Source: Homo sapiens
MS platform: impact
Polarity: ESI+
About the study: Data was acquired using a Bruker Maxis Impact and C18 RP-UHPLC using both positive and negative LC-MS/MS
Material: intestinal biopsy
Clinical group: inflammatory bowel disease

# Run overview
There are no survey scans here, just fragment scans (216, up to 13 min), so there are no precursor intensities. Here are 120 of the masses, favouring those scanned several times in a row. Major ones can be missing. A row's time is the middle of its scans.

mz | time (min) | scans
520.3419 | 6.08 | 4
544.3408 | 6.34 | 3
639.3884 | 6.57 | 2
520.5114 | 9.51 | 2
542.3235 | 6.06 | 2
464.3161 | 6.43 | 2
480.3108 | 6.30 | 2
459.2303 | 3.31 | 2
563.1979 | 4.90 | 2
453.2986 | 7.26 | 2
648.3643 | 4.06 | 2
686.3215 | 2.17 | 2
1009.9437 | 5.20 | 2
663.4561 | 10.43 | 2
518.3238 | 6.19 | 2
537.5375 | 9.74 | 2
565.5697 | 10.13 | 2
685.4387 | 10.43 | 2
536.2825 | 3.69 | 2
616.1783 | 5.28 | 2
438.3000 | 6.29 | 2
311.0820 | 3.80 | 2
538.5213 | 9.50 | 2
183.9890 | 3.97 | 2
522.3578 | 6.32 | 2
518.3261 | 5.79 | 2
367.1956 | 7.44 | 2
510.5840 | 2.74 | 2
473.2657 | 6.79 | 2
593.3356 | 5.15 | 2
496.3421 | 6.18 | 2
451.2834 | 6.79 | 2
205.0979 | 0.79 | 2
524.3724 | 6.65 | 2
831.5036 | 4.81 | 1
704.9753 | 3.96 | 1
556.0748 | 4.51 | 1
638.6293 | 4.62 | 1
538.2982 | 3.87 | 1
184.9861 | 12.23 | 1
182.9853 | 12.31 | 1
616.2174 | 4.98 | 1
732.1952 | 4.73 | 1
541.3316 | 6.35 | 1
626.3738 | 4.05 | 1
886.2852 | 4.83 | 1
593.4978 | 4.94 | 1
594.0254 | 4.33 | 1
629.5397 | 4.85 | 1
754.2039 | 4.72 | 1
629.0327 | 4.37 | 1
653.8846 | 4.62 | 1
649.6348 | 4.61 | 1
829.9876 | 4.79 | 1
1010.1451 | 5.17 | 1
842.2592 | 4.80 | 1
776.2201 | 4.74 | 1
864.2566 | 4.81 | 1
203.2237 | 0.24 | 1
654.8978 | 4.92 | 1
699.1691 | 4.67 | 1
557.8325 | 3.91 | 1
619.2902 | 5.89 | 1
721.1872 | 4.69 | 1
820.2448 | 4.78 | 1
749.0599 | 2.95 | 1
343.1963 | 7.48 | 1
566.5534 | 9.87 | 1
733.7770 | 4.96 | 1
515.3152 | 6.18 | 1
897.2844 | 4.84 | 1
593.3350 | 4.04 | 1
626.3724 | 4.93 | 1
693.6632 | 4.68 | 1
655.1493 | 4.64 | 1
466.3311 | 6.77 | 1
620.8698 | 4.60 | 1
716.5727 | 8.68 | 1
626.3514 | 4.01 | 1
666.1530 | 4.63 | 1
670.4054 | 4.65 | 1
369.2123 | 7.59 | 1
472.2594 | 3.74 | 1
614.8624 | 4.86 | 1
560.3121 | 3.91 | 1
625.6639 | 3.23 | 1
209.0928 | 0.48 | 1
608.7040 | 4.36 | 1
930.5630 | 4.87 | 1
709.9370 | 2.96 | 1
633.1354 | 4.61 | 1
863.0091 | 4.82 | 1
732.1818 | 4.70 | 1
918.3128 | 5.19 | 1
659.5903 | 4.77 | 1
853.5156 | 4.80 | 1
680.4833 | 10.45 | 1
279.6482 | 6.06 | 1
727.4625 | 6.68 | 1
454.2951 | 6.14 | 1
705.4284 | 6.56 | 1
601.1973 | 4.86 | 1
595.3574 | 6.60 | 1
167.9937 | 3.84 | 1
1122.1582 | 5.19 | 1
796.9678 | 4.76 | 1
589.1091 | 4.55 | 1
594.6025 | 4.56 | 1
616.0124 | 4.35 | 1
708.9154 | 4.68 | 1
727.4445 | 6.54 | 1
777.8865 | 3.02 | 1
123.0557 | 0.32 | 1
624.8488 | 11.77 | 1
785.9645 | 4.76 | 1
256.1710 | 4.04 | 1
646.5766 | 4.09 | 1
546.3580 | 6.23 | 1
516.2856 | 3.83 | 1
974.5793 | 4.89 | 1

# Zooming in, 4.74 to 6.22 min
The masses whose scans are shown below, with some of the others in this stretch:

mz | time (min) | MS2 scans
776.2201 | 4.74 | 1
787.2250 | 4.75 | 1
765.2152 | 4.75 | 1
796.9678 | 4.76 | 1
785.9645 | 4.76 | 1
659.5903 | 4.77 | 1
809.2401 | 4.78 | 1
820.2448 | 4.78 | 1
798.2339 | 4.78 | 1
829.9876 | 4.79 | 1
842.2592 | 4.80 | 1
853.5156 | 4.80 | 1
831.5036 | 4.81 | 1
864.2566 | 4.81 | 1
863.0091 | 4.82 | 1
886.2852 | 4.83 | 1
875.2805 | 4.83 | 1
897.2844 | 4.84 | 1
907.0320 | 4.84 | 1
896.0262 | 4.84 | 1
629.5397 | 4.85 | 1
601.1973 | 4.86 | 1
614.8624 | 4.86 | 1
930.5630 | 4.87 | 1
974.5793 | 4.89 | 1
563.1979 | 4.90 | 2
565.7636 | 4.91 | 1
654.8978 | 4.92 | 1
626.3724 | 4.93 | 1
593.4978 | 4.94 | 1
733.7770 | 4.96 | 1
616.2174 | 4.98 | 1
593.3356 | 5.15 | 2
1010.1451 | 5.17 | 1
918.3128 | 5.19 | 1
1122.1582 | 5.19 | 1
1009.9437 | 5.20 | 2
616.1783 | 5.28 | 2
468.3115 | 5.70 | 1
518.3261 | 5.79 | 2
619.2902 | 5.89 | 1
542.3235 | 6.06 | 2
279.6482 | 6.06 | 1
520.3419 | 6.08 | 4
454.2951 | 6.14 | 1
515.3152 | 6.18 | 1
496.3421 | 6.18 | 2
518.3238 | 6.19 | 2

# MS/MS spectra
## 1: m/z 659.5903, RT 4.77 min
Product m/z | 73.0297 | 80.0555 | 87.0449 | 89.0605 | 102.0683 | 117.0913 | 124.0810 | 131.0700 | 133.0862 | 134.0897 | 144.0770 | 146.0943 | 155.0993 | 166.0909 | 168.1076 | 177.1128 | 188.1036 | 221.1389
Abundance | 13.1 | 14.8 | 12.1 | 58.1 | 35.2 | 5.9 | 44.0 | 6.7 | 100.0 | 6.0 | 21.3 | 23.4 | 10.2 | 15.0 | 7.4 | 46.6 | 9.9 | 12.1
Small ions: 117.0913 C6H13O2+, 89.0605 C4H9O2+, 87.0449 C4H7O2+.

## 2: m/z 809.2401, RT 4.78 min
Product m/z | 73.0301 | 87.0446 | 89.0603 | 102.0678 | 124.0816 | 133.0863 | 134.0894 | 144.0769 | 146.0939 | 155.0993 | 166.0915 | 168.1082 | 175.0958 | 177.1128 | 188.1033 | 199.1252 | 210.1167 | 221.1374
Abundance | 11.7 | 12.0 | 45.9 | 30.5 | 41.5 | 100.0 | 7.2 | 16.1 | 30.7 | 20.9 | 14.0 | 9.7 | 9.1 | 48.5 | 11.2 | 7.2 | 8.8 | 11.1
Small ions: 89.0603 C4H9O2+, 87.0446 C4H7O2+.

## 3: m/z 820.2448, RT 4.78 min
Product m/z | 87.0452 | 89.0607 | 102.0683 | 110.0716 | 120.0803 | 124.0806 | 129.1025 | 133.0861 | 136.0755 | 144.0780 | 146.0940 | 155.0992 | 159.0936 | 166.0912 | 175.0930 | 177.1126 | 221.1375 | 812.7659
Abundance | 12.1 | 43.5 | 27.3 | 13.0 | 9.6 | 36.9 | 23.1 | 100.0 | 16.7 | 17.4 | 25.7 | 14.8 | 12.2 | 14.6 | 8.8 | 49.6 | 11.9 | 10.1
Small ions: 129.1025 C6H13N2O+, 110.0716 C5H8N3+, 89.0607 C4H9O2+.

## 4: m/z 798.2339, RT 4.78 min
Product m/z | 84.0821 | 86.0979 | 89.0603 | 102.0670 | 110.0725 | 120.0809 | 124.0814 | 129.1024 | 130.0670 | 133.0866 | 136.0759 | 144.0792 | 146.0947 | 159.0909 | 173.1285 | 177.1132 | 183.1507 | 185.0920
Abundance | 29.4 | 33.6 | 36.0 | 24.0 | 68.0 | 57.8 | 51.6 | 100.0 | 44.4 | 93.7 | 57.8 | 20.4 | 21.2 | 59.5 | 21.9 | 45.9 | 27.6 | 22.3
Small ions: 120.0809 C8H10N+, 89.0603 C4H9O2+.

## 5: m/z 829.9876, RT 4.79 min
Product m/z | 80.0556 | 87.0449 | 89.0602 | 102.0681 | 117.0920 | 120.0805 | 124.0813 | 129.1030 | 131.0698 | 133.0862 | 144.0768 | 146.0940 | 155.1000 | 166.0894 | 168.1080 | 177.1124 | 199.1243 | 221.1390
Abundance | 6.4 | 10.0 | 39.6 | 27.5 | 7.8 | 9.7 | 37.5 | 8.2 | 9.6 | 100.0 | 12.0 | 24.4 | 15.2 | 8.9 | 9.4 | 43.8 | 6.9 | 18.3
Small ions: 129.1030 C6H13N2O+, 117.0920 C6H13O2+, 89.0602 C4H9O2+, 87.0449 C4H7O2+.

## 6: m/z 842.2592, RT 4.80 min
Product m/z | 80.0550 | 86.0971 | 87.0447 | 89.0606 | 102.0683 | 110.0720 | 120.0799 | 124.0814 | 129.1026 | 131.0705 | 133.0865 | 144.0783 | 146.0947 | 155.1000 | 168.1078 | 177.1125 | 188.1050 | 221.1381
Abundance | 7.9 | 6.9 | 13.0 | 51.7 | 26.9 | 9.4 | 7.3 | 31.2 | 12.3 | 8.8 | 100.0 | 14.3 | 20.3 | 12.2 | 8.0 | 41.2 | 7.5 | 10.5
Small ions: 129.1026 C6H13N2O+, 110.0720 C5H8N3+, 89.0606 C4H9O2+, 87.0447 C4H7O2+, 86.0971 C5H12N+.

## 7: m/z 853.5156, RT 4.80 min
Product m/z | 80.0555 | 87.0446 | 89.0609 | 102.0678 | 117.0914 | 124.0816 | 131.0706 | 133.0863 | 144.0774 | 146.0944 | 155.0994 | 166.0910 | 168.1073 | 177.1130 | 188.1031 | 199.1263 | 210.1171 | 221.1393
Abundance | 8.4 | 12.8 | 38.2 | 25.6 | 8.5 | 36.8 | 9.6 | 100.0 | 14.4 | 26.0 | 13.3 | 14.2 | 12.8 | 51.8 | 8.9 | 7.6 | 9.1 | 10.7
Small ions: 131.0706 C6H11O3+, 117.0914 C6H13O2+, 87.0446 C4H7O2+.

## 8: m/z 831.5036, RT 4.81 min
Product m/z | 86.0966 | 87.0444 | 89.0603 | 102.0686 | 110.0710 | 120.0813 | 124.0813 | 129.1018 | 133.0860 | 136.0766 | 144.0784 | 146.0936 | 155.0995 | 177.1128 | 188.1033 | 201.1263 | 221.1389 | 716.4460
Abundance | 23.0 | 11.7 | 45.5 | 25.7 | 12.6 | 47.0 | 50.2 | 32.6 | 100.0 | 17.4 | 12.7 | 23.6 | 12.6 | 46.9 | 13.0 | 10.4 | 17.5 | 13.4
Small ions: 136.0766 C8H10NO+, 120.0813 C8H10N+, 110.0710 C5H8N3+, 89.0603 C4H9O2+, 86.0966 C5H12N+.

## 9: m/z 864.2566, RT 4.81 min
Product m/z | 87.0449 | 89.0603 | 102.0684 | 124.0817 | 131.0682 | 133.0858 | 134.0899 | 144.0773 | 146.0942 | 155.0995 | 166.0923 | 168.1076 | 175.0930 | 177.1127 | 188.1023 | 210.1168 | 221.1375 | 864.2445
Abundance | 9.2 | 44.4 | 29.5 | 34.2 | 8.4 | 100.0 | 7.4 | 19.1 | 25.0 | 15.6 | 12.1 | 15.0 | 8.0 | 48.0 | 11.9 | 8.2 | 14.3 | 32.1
Small ions: 89.0603 C4H9O2+, 87.0449 C4H7O2+.

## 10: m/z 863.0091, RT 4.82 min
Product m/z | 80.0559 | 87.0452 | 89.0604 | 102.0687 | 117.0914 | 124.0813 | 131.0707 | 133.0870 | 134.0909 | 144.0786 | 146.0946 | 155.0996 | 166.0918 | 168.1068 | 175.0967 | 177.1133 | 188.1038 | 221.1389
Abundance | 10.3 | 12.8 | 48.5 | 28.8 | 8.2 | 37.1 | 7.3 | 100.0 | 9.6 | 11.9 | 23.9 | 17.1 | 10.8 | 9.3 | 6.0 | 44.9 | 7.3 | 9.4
Small ions: 131.0707 C6H11O3+, 117.0914 C6H13O2+, 89.0604 C4H9O2+.

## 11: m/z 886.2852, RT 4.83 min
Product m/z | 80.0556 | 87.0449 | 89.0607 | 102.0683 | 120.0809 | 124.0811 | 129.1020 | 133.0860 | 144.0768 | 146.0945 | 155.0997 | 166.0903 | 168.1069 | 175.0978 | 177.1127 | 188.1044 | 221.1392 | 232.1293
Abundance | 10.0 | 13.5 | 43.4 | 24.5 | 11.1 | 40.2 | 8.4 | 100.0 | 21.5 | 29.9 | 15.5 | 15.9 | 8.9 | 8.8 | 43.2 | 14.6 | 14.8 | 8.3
Small ions: 120.0809 C8H10N+, 89.0607 C4H9O2+, 87.0449 C4H7O2+.

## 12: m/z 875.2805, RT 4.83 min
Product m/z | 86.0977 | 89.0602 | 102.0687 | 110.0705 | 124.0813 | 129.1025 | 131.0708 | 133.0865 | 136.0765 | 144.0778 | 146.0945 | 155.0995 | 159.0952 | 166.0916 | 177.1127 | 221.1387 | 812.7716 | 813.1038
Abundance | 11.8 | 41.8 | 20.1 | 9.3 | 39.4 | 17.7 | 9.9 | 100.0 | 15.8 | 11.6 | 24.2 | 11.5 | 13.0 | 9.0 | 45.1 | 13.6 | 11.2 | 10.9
Small ions: 136.0765 C8H10NO+, 131.0708 C6H11O3+, 129.1025 C6H13N2O+, 89.0602 C4H9O2+.

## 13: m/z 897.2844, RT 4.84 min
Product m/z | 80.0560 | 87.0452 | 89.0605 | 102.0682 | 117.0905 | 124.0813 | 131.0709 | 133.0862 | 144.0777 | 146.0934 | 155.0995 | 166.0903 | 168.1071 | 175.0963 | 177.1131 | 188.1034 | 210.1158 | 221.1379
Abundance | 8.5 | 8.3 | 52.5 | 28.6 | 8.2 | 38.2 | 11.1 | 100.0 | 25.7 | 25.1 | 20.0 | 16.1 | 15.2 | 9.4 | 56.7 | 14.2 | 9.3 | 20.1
Small ions: 131.0709 C6H11O3+, 89.0605 C4H9O2+.

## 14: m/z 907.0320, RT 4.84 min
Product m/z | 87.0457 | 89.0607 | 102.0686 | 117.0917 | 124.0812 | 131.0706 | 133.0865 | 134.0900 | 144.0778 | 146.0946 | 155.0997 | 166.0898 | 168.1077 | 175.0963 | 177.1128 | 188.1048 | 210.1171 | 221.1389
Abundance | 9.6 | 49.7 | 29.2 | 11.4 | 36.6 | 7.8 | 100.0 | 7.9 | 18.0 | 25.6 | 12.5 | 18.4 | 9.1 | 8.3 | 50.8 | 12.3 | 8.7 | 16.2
Small ions: 131.0706 C6H11O3+, 117.0917 C6H13O2+, 89.0607 C4H9O2+.

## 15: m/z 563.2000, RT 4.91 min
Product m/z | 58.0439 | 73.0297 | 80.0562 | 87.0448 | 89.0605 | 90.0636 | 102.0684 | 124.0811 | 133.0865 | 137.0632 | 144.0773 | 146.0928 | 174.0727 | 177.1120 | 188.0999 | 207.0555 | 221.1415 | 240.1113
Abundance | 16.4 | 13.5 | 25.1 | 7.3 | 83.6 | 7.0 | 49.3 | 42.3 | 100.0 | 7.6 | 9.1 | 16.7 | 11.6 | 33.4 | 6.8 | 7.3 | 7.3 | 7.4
Small ions: 146.0928 C5H12N3O2+, 89.0605 C4H9O2+, 87.0448 C4H7O2+.

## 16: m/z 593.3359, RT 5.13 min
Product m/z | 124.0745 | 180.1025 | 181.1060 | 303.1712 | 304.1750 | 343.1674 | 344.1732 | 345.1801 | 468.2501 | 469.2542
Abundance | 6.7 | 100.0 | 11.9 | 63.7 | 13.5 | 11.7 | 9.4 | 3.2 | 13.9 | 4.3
Fragment formulas: 303.1712 C17H23N2O3+, 180.1025 C10H14NO2+. C33H45N4O6+; most likely C33H44N4O6 as [M+H]+. No structure assigned. Class: Tetrapyrroles and derivatives.
Chance of each structure for C33H44N4O6 [M+H]+: Urobilinogen, CCC1=C(C)C(Cc2[nH]c(Cc3[nH]c(CC4NC(=O)C(C)=C4CC)c(C)c3CCC(=O)O)c(CCC(=O)O)c2C)NC1=O, p=0.47; CCC1=C(C)C(Cc2[nH]c(Cc3[nH]c(CC4NC(=O)C(CC)=C4C)c(C)c3CCC(=O)O)c(CCC(=O)O)c2C)NC1=O, p=0.14; something else, p=0.39

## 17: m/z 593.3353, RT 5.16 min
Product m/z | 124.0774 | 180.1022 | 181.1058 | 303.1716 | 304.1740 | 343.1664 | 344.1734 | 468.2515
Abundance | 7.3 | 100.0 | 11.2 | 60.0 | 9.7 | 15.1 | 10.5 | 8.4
Fragments: 468.2515 C26H34N3O5+, 343.1664 C19H23N2O4+, 303.1716 C17H23N2O3+, 180.1022 C10H14NO2+. Tentatively Urobilinogen, CCC1=C(C)C(Cc2[nH]c(Cc3[nH]c(CC4NC(=O)C(C)=C4CC)c(C)c3CCC(=O)O)c(CCC(=O)O)c2C)NC1=O (C33H44N4O6, [M+H]+). Class: Tetrapyrroles and derivatives.
Chance of each structure for C33H44N4O6 [M+H]+: Urobilinogen, CCC1=C(C)C(Cc2[nH]c(Cc3[nH]c(CC4NC(=O)C(C)=C4CC)c(C)c3CCC(=O)O)c(CCC(=O)O)c2C)NC1=O, p=0.69; CCC1=C(C)C(Cc2[nH]c(Cc3[nH]c(CC4NC(=O)C(CC)=C4C)c(C)c3CCC(=O)O)c(CCC(=O)O)c2C)NC1=O, p=0.06; something else, p=0.25

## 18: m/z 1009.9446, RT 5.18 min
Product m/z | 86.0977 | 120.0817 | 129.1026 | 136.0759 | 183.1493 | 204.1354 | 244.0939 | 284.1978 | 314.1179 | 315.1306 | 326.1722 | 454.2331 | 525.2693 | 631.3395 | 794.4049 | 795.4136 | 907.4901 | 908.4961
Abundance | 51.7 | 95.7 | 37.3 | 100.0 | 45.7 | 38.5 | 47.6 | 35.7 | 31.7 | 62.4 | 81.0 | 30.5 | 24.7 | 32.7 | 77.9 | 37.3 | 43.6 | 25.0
Small ions: 129.1026 C6H13N2O+, 120.0817 C8H10N+.

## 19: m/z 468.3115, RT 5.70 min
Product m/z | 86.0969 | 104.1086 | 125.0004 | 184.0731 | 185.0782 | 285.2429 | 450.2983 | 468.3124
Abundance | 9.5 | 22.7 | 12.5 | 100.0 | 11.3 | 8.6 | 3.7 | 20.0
Fragment formulas: 184.0731 C5H15NO4P+, 125.0004 C2H6O4P+, 86.0969 C5H12N+. [M+H]+ of LPC 14:0, C22H46NO7P (rule-based lipid annotation). The spectrum gives chain length, not branching or attachment site.

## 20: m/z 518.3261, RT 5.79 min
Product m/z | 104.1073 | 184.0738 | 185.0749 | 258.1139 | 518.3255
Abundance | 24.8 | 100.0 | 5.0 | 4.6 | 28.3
Assigned product ions: 258.1139 C15H16NO3+, 184.0738 C5H15NO4P+, 104.1073 C5H14NO+. C26H49NO7P+; most likely C26H48NO7P as [M+H]+. No structure assigned. Class: Glycerophospholipids.

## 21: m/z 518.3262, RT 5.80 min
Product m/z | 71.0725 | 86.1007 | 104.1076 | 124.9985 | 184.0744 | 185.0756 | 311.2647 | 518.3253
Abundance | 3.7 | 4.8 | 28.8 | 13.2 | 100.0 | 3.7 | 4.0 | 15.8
Fragment formulas: 184.0744 C5H15NO4P+, 104.1076 C5H14NO+. lysophosphatidylcholine; LPC 18:3; C26H48NO7P; [M+H]+. Double-bond position and branching are not determined.

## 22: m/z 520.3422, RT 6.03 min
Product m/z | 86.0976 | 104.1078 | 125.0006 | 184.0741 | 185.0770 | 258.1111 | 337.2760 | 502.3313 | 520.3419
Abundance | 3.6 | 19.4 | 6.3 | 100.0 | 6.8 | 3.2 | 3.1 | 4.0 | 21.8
Peaks explained: 184.0741 C5H15NO4P+, 125.0006 C2H6O4P+, 104.1078 C5H14NO+. [M+H]+ of LPC 18:2, C26H50NO7P (rule-based lipid annotation).

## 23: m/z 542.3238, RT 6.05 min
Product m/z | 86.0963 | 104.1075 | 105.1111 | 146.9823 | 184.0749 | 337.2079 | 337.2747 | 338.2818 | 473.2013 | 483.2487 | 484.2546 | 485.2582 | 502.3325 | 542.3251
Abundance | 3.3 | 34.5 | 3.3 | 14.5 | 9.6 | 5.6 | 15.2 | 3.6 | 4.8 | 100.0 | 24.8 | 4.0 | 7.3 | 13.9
Elutes with scan 22, and together they fit one molecule, C26H50NO7P, as [M+H]+ there and [M+Na]+ here. So this ion is probably C26H50NNaO7P+.

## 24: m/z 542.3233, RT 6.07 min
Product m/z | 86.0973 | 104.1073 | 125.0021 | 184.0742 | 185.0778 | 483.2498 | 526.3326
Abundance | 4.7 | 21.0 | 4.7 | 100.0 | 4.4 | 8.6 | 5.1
Comes out with scan 22, and together they fit one molecule, C26H50NO7P, as [M+H]+ there and [M+Na]+ here. Without that clue: Assigned ions: 184.0742 C5H15NO4P+, 104.1073 C5H14NO+, 86.0973 C5H12N+. Probably LPC 20:5, C28H48NO7P, as [M+H]+.

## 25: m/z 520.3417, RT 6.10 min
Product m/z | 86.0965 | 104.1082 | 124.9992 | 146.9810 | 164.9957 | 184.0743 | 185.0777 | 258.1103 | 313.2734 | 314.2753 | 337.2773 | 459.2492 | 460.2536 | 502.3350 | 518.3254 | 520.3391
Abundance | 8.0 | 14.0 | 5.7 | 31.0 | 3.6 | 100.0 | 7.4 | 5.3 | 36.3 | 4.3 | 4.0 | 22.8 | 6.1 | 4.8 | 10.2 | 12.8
Assigned product ions: 184.0743 C5H15NO4P+, 104.1082 C5H14NO+. A weak lead: LPC 18:2, C26H50NO7P, [M+H]+.

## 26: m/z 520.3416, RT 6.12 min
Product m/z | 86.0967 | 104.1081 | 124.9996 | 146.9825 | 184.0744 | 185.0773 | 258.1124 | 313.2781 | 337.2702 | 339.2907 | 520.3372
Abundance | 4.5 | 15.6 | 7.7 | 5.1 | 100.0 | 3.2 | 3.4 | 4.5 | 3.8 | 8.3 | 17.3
Fragments: 339.2907 C21H39O3+, 184.0744 C5H15NO4P+, 124.9996 C2H6O4P+, 104.1081 C5H14NO+, 86.0967 C5H12N+. C26H51NO7P+; most likely C26H50NO7P as [M+H]+. No structure assigned. Class: Glycerophospholipids.

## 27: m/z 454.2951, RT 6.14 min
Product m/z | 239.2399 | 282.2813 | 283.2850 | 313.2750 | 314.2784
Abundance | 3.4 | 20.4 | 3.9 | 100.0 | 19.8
Peaks explained: 313.2750 C19H37O3+, 282.2813 C18H36NO+. Level 3: LPE 16:0 | C21H44NO7P | [M+H]+. The spectrum gives chain length, not branching or attachment site.

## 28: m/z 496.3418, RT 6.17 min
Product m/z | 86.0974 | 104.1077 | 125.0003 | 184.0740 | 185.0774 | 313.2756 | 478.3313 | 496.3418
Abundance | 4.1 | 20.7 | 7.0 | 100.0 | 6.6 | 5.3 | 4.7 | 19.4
Peaks explained: 313.2756 C19H37O3+, 184.0740 C5H15NO4P+, 125.0003 C2H6O4P+, 104.1077 C5H14NO+. [M+H]+ of LPC 16:0, C24H50NO7P (rule-based lipid annotation). Branching and the place of the chain on the backbone are not determined.

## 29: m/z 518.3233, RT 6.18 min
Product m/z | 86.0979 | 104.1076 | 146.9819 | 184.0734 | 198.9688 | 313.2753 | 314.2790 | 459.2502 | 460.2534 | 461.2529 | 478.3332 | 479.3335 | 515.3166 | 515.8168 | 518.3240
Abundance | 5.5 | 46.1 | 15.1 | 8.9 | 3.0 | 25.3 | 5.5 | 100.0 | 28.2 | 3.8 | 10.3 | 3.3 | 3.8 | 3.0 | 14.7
Comes out with scan 28, and together they fit one molecule, C24H50NO7P, as [M+H]+ there and [M+Na]+ here. Lipid LPC 16:0 (C24H50NO7P, [M+Na]+); chains and positions are not fixed.

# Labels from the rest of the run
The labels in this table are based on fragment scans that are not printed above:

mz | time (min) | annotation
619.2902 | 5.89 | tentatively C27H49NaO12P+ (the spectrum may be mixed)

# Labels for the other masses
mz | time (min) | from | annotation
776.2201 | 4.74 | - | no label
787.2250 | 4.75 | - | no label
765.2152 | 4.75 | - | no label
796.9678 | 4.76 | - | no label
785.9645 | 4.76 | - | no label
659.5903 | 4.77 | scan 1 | no label
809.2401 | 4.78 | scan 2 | no label
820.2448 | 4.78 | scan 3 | no label
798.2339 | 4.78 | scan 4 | no label
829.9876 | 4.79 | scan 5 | no label
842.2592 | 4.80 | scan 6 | no label
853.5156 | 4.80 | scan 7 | no label
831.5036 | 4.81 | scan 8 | no label
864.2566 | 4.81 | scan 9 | no label
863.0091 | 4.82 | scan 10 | no label
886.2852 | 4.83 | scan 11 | no label
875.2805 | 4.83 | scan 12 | no label
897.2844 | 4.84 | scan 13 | no label
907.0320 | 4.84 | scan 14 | no label
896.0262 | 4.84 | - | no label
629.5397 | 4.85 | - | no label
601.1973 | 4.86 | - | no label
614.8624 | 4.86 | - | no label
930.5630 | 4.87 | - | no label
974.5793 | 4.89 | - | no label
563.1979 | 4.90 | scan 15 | no label
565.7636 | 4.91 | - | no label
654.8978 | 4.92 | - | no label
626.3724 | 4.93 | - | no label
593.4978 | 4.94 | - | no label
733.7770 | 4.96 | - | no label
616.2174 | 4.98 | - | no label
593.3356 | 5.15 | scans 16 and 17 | tentatively Urobilinogen, C33H44N4O6 [M+H]+
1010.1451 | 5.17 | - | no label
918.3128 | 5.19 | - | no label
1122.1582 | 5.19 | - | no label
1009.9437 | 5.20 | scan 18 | no label
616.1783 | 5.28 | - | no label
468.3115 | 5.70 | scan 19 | LPC 14:0, C22H46NO7P [M+H]+
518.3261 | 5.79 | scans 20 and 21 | LPC 18:3, C26H48NO7P [M+H]+
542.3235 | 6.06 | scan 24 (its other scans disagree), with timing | likely LPC 20:5, C28H48NO7P [M+H]+, though it may just be [M+Na]+ of the molecule that gives 520.3419 (LPC 18:2)
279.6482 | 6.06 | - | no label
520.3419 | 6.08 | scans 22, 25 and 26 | LPC 18:2, C26H50NO7P [M+H]+
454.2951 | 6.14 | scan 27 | LPE 16:0, C21H44NO7P [M+H]+
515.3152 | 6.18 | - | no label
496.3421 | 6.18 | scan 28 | LPC 16:0, C24H50NO7P [M+H]+
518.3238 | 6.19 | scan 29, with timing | probably [M+Na]+ of the molecule that gives 496.3421 (LPC 16:0)

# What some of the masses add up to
- At 6.18 min, 2 masses probably come from one molecule, LPC 16:0 (C24H50NO7P): 496.3421 [M+H]+ and 518.3238 [M+Na]+.